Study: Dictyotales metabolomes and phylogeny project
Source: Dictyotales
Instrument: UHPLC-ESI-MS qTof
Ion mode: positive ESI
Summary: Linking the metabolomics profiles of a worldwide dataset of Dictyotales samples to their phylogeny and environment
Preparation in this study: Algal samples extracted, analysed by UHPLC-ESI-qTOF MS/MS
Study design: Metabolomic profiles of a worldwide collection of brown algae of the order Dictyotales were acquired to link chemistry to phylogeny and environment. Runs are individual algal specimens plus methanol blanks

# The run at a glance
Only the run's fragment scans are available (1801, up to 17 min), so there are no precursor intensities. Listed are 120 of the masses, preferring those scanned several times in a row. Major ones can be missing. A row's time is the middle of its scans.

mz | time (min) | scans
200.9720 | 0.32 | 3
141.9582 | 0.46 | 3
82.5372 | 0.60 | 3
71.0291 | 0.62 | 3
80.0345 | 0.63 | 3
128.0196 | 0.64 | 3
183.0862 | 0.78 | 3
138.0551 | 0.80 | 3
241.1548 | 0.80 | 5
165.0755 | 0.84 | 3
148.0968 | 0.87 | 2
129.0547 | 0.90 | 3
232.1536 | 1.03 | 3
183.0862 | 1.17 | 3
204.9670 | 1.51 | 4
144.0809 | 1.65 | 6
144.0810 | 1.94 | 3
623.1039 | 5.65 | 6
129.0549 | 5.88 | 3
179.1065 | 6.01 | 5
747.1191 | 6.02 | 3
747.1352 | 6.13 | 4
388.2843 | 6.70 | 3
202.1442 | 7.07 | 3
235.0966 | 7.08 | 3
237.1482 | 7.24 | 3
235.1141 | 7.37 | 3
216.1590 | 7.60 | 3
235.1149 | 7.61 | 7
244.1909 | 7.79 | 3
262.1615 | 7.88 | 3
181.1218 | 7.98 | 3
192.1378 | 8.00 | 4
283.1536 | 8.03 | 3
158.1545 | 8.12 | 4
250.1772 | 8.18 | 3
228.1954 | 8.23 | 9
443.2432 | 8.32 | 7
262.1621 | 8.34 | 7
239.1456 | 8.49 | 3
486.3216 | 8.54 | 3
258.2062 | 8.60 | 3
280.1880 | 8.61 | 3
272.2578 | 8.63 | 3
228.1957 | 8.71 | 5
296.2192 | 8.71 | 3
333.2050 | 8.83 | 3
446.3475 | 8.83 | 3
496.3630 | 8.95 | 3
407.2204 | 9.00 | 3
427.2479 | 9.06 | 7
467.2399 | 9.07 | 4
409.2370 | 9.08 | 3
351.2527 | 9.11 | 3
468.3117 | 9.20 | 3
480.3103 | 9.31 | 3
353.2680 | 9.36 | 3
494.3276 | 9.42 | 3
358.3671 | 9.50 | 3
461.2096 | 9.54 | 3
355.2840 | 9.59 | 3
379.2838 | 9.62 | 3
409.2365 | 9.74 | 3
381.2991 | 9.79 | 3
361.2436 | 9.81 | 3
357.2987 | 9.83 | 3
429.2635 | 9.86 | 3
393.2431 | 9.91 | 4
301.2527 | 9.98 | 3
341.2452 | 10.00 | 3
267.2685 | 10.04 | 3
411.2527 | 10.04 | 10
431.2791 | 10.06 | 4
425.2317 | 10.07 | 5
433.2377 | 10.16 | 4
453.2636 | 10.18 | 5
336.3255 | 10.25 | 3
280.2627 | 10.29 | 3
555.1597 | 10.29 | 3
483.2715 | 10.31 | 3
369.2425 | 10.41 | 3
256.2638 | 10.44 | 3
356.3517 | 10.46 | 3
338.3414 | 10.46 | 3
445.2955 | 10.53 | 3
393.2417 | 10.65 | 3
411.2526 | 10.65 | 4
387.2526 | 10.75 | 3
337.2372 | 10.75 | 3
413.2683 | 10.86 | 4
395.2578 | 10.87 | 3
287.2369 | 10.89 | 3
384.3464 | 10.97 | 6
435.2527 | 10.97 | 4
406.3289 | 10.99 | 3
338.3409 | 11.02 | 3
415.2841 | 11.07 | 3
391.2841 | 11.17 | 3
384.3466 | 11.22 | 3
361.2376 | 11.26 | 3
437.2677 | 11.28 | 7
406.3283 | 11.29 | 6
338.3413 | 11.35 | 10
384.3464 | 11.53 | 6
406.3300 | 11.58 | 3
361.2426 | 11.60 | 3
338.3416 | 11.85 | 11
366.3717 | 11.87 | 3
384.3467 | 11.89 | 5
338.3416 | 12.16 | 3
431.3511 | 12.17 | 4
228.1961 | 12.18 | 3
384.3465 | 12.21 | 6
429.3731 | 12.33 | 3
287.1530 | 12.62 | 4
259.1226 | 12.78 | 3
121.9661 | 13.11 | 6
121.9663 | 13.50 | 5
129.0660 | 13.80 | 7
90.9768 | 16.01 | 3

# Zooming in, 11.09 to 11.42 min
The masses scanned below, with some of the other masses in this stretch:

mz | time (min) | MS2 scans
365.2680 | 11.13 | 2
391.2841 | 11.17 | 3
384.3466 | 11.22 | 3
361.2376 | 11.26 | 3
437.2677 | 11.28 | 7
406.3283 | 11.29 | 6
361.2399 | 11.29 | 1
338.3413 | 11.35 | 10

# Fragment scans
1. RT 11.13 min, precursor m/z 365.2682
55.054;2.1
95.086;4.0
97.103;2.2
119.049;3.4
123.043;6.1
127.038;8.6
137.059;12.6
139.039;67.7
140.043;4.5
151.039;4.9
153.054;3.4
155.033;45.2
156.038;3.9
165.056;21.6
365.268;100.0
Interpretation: Tentatively 1-(2,4,6-trihydroxyphenyl)hexadecan-1-one, CCCCCCCCCCCCCCCC(=O)c1c(O)cc(O)cc1O or a related isomer (C22H36O4, [M+H]+). Likely class: Organooxygen compounds.
Peak assignments:
365.268 C22H37O4+ precursor
155.033 C7H7O4+
153.054 C8H9O3+
151.039 C8H7O3+
139.039 C7H7O3+
137.059 C8H9O2+
127.038 C6H7O3+
123.043 C7H7O2+
119.049 C8H7O+
95.086 C7H11+

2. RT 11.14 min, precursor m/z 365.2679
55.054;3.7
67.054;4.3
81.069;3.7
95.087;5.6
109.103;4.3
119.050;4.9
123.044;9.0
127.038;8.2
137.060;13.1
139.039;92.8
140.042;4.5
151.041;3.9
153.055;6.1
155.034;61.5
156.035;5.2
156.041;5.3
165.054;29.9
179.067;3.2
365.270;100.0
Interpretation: Tentatively 1-(2,4,6-trihydroxyphenyl)hexadecan-1-one, CCCCCCCCCCCCCCCC(=O)c1c(O)cc(O)cc1O or a related isomer (C22H36O4, [M+H]+).
Peak assignments:
365.270 C22H37O4+ precursor
165.054 C9H9O3+
155.034 C7H7O4+
153.055 C8H9O3+
139.039 C7H7O3+
137.060 C8H9O2+
123.044 C7H7O2+
67.054 C5H7+

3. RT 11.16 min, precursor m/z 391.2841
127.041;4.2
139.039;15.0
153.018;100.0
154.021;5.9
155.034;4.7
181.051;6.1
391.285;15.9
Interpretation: Likely formula C24H38O4 ([M+H]+, ion C24H39O4+).
Chance of each structure for C24H38O4 [M+H]+:
1-(2,4,6-trihydroxyphenyl)octadec-13-en-1-one, CCCCC=CCCCCCCCCCCCC(=O)c1c(O)cc(O)cc1O: 0.17
none of these: 0.83
Peak assignments:
391.285 C24H39O4+ precursor
155.034 C7H7O4+
153.018 C7H5O4+
139.039 C7H7O3+

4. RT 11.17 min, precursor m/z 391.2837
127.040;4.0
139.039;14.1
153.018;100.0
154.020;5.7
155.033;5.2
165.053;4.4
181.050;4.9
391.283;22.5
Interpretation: Likely formula C24H38O4 ([M+H]+, ion C24H39O4+).
Chance of each structure for C24H38O4 [M+H]+:
1-(2,4,6-trihydroxyphenyl)octadec-13-en-1-one, CCCCC=CCCCCCCCCCCCC(=O)c1c(O)cc(O)cc1O: 0.17
none of these: 0.83
Peak assignments:
391.283 C24H39O4+ precursor
181.050 C9H9O4+
153.018 C7H5O4+
139.039 C7H7O3+

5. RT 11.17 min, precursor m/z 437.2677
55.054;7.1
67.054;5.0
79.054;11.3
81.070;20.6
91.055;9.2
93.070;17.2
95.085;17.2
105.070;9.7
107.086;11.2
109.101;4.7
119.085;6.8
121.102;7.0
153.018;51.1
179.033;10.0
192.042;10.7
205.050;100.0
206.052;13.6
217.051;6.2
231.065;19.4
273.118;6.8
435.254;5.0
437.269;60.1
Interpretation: Tentatively CCCCCC=CCC=CCC=CCC=CCCCc1cc(=O)c2c(O)cc(O)cc2o1 or a related isomer (C28H36O4, [M+H]+). Likely class: Benzopyrans.
Peak assignments:
437.269 C28H37O4+ precursor
231.065 C13H11O4+
205.050 C11H9O4+
192.042 C10H8O4+•
179.033 C9H7O4+
153.018 C7H5O4+
121.102 C9H13+
119.085 C9H11+
109.101 C8H13+
107.086 C8H11+
105.070 C8H9+
95.085 C7H11+
93.070 C7H9+
91.055 C7H7+
81.070 C6H9+
79.054 C6H7+
67.054 C5H7+
55.054 C4H7+

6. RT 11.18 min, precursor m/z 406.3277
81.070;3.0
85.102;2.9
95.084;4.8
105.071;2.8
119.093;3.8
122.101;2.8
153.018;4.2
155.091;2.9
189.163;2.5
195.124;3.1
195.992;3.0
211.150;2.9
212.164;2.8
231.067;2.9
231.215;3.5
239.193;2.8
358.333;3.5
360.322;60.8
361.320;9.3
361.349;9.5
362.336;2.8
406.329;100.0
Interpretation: Likely formula C23H45NO3 ([M+Na]+, ion C23H45NNaO3+). Another ion of the same compound would help confirm this.
Peak assignments:
406.329 C23H45NNaO3+ precursor
360.322 C22H43NNaO+
358.333 C21H44NO3+
212.164 C12H22NO2+
189.163 C14H21+
85.102 C6H13+
81.070 C6H9+

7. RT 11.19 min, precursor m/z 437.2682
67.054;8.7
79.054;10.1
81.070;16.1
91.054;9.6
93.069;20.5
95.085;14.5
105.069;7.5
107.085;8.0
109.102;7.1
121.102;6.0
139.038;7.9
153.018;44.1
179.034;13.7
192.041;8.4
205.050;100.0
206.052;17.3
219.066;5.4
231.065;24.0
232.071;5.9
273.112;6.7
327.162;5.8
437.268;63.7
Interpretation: Tentatively CCCCCC=CCC=CCC=CCC=CCCCc1cc(=O)c2c(O)cc(O)cc2o1 or a related isomer (C28H36O4, [M+H]+). Likely class: Benzopyrans.
Peak assignments:
437.268 C28H37O4+ precursor
273.112 C16H17O4+
231.065 C13H11O4+
219.066 C12H11O4+
205.050 C11H9O4+
179.034 C9H7O4+
153.018 C7H5O4+
139.038 C7H7O3+
121.102 C9H13+
109.102 C8H13+
107.085 C8H11+
105.069 C8H9+
95.085 C7H11+
93.069 C7H9+
91.054 C7H7+
81.070 C6H9+
79.054 C6H7+
67.054 C5H7+

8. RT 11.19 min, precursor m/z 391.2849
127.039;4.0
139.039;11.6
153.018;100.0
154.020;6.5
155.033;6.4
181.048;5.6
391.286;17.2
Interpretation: Likely formula C24H38O4 ([M+H]+, ion C24H39O4+).
Chance of each structure for C24H38O4 [M+H]+:
1-(2,4,6-trihydroxyphenyl)octadec-13-en-1-one, CCCCC=CCCCCCCCCCCCC(=O)c1c(O)cc(O)cc1O: 0.17
none of these: 0.83
Peak assignments:
391.286 C24H39O4+ precursor
153.018 C7H5O4+
139.039 C7H7O3+
127.039 C6H7O3+

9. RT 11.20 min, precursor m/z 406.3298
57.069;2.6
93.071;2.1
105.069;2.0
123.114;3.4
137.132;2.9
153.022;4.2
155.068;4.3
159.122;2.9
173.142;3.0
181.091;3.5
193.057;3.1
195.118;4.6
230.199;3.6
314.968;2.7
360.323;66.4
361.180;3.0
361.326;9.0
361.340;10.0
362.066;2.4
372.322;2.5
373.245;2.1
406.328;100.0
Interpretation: Likely formula C23H45NO3 ([M+Na]+, ion C23H45NNaO3+). Another ion of the same compound would help confirm this.
Peak assignments:
406.328 C23H45NNaO3+ precursor
360.323 C22H43NNaO+
155.068 C6H12NaO3+
137.132 C10H17+

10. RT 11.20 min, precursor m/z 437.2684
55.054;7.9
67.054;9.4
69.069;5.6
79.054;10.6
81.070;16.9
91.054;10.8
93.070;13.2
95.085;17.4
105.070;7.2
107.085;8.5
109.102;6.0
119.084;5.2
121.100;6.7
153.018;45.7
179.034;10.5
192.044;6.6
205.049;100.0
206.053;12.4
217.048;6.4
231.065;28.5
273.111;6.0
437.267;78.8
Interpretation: Tentatively CCCCCC=CCC=CCC=CCC=CCCCc1cc(=O)c2c(O)cc(O)cc2o1 or a related isomer (C28H36O4, [M+H]+). Likely class: Benzopyrans.
Peak assignments:
437.267 C28H37O4+ precursor
273.111 C16H17O4+
231.065 C13H11O4+
217.048 C12H9O4+
205.049 C11H9O4+
179.034 C9H7O4+
153.018 C7H5O4+
109.102 C8H13+
107.085 C8H11+
105.070 C8H9+
95.085 C7H11+
93.070 C7H9+
91.054 C7H7+
81.070 C6H9+
79.054 C6H7+
69.069 C5H9+
67.054 C5H7+
55.054 C4H7+

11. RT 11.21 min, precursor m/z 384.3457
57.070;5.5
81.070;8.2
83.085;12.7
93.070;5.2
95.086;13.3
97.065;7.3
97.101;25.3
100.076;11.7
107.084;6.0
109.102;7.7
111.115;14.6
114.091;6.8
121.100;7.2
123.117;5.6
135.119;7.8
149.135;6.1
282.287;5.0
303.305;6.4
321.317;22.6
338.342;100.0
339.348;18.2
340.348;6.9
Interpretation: Comes out with scan 6, and the two masses fit one molecule, C23H45NO3, as [M+Na]+ there and [M+H]+ here. The ion is then C23H46NO3+.
Peak assignments:
338.342 C22H44NO+
303.305 C22H39+
123.117 C9H15+
121.100 C9H13+
114.091 C6H12NO+
109.102 C8H13+
100.076 C5H10NO+
97.101 C7H13+
97.065 C6H9O+
95.086 C7H11+
93.070 C7H9+
83.085 C6H11+
81.070 C6H9+
57.070 C4H9+

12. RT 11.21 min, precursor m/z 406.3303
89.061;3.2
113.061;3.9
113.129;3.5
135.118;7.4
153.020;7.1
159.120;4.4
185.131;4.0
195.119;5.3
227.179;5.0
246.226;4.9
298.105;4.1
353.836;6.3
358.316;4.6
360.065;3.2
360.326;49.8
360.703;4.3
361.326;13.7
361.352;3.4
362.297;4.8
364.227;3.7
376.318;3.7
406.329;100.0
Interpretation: Neutral losses: CH2O2 to 360.326. Fragments with one fitting formula: 89.061 C4H9O2+. Formula candidates: C25H44NO3+, score 0.15.

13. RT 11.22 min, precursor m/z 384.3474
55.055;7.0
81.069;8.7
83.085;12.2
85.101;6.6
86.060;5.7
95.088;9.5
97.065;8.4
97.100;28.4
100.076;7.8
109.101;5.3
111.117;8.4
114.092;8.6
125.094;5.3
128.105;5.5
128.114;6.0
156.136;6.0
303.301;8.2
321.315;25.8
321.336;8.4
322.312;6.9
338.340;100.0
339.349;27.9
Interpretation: Appears at about the same time as scan 6, and together they fit one molecule, C23H45NO3, as [M+Na]+ there and [M+H]+ here. That would make the ion C23H46NO3+.
Peak assignments:
338.340 C22H44NO+
322.312 C21H40NO+
321.315 C22H41O+
114.092 C6H12NO+
111.117 C8H15+
109.101 C8H13+
100.076 C5H10NO+
97.100 C7H13+
97.065 C6H9O+
86.060 C4H8NO+
85.101 C6H13+
83.085 C6H11+
55.055 C4H7+

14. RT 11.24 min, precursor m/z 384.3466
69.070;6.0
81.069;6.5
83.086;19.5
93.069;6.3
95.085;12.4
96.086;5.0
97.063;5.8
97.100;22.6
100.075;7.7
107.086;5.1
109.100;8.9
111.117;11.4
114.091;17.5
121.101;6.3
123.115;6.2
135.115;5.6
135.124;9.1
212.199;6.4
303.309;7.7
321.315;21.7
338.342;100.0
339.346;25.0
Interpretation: Elutes with scan 6, and the two masses fit one molecule, C23H45NO3, as [M+Na]+ there and [M+H]+ here. That would make the ion C23H46NO3+.
Peak assignments:
338.342 C22H44NO+
321.315 C22H41O+
121.101 C9H13+
114.091 C6H12NO+
111.117 C8H15+
109.100 C8H13+
107.086 C8H11+
95.085 C7H11+
93.069 C7H9+
83.086 C6H11+
81.069 C6H9+
69.070 C5H9+

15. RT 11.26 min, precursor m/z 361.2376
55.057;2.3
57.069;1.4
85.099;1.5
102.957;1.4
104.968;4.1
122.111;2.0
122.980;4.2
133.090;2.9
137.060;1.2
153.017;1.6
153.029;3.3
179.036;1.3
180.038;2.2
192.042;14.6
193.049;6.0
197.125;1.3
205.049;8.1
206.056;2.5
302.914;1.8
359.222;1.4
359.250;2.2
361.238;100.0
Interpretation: Tentative composition C22H33O4+.
Chance of each structure for C22H32O4 [M+H]+:
5,7-dihydroxy-2-tridecylchromen-4-one, CCCCCCCCCCCCCc1cc(=O)c2c(O)cc(O)cc2o1: 0.14
none of these: 0.86
Peak assignments:
361.238 C22H33O4+ precursor
206.056 C11H10O4+•
205.049 C11H9O4+
193.049 C10H9O4+
192.042 C10H8O4+•
137.060 C8H9O2+
57.069 C4H9+

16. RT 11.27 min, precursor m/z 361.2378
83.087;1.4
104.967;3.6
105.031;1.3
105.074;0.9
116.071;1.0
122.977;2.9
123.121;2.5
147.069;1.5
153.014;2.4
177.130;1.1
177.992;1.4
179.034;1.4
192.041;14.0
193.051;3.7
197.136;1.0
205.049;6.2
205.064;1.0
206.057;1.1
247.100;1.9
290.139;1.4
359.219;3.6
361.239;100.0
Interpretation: Tentative composition C22H33O4+. This scan alone may not settle the call.

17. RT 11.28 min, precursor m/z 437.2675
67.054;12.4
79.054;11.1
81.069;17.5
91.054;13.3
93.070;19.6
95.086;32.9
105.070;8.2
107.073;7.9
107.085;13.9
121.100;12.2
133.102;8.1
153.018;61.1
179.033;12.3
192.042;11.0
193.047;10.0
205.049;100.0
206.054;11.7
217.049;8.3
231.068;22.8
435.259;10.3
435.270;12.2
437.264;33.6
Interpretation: Tentatively CCCCCC=CCC=CCC=CCC=CCCCc1cc(=O)c2c(O)cc(O)cc2o1 or a related isomer (C28H36O4, [M+H]+).
Peak assignments:
217.049 C12H9O4+
205.049 C11H9O4+
192.042 C10H8O4+•
153.018 C7H5O4+
121.100 C9H13+
107.085 C8H11+
105.070 C8H9+
95.086 C7H11+
93.070 C7H9+
91.054 C7H7+
81.069 C6H9+
79.054 C6H7+
67.054 C5H7+

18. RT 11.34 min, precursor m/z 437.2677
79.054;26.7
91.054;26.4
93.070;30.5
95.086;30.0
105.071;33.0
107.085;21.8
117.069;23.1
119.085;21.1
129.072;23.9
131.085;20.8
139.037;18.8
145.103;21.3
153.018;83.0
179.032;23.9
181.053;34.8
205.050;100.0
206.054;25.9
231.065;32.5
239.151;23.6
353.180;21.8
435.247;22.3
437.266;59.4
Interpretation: Fragments with one fitting formula: 131.085 C10H11+, 119.085 C9H11+, 107.085 C8H11+, 105.071 C8H9+, 93.070 C7H9+, 91.054 C7H7+, 79.054 C6H7+.

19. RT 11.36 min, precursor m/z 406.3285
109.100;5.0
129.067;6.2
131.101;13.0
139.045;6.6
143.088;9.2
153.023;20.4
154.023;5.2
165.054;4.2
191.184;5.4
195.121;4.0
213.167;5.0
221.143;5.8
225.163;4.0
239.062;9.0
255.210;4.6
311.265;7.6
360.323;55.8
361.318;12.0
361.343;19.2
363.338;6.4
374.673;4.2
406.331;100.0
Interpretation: Ion formula C25H44NO3+; adduct and structure open. This scan alone may not settle the call.

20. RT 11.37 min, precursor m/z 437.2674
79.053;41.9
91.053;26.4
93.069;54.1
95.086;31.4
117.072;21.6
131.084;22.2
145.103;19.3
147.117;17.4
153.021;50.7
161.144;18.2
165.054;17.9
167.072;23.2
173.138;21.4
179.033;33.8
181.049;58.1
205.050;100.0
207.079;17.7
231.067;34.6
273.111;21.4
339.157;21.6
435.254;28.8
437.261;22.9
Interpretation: Tentative composition C28H37O4+.

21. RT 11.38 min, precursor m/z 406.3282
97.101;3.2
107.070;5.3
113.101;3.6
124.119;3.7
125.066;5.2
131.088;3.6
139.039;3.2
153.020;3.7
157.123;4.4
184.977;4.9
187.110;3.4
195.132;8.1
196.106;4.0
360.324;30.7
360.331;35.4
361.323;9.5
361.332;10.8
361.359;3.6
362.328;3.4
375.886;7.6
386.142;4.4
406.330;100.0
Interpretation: Ion formula C25H44NO3+; adduct and structure open. This scan alone may not settle the call.

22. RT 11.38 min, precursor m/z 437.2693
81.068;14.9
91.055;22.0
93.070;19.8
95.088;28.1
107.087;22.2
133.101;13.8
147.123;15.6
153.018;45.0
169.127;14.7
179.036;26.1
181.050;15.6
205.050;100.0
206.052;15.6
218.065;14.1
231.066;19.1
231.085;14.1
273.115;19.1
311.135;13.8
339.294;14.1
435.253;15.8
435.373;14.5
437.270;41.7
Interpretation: Tentative composition C28H37O4+. This scan alone may not settle the call.

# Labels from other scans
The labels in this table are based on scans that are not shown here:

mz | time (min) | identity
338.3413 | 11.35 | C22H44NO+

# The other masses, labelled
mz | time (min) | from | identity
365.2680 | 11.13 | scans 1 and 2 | tentatively 1-(2,4,6-trihydroxyphenyl)hexadecan-1-one or an isomer, C22H36O4 [M+H]+
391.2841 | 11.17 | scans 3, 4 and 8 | probably C24H38O4 [M+H]+
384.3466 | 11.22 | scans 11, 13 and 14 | probably C23H45NO3 [M+H]+
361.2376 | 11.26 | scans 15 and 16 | tentatively C22H33O4+
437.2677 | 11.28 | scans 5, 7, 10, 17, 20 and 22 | tentatively CCCCCC=CCC=CCC=CCC=CCCCc1cc(=O)c2c(O)cc(O)cc2o1 or an isomer, C28H36O4 [M+H]+
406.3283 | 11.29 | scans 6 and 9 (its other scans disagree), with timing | probably [M+Na]+ of the molecule that gives 384.3466 (C23H45NO3)
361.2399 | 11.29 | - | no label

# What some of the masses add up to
- At 11.22 min, 2 masses probably come from one molecule, C23H45NO3: 384.3466 [M+H]+ and 406.3283 [M+Na]+.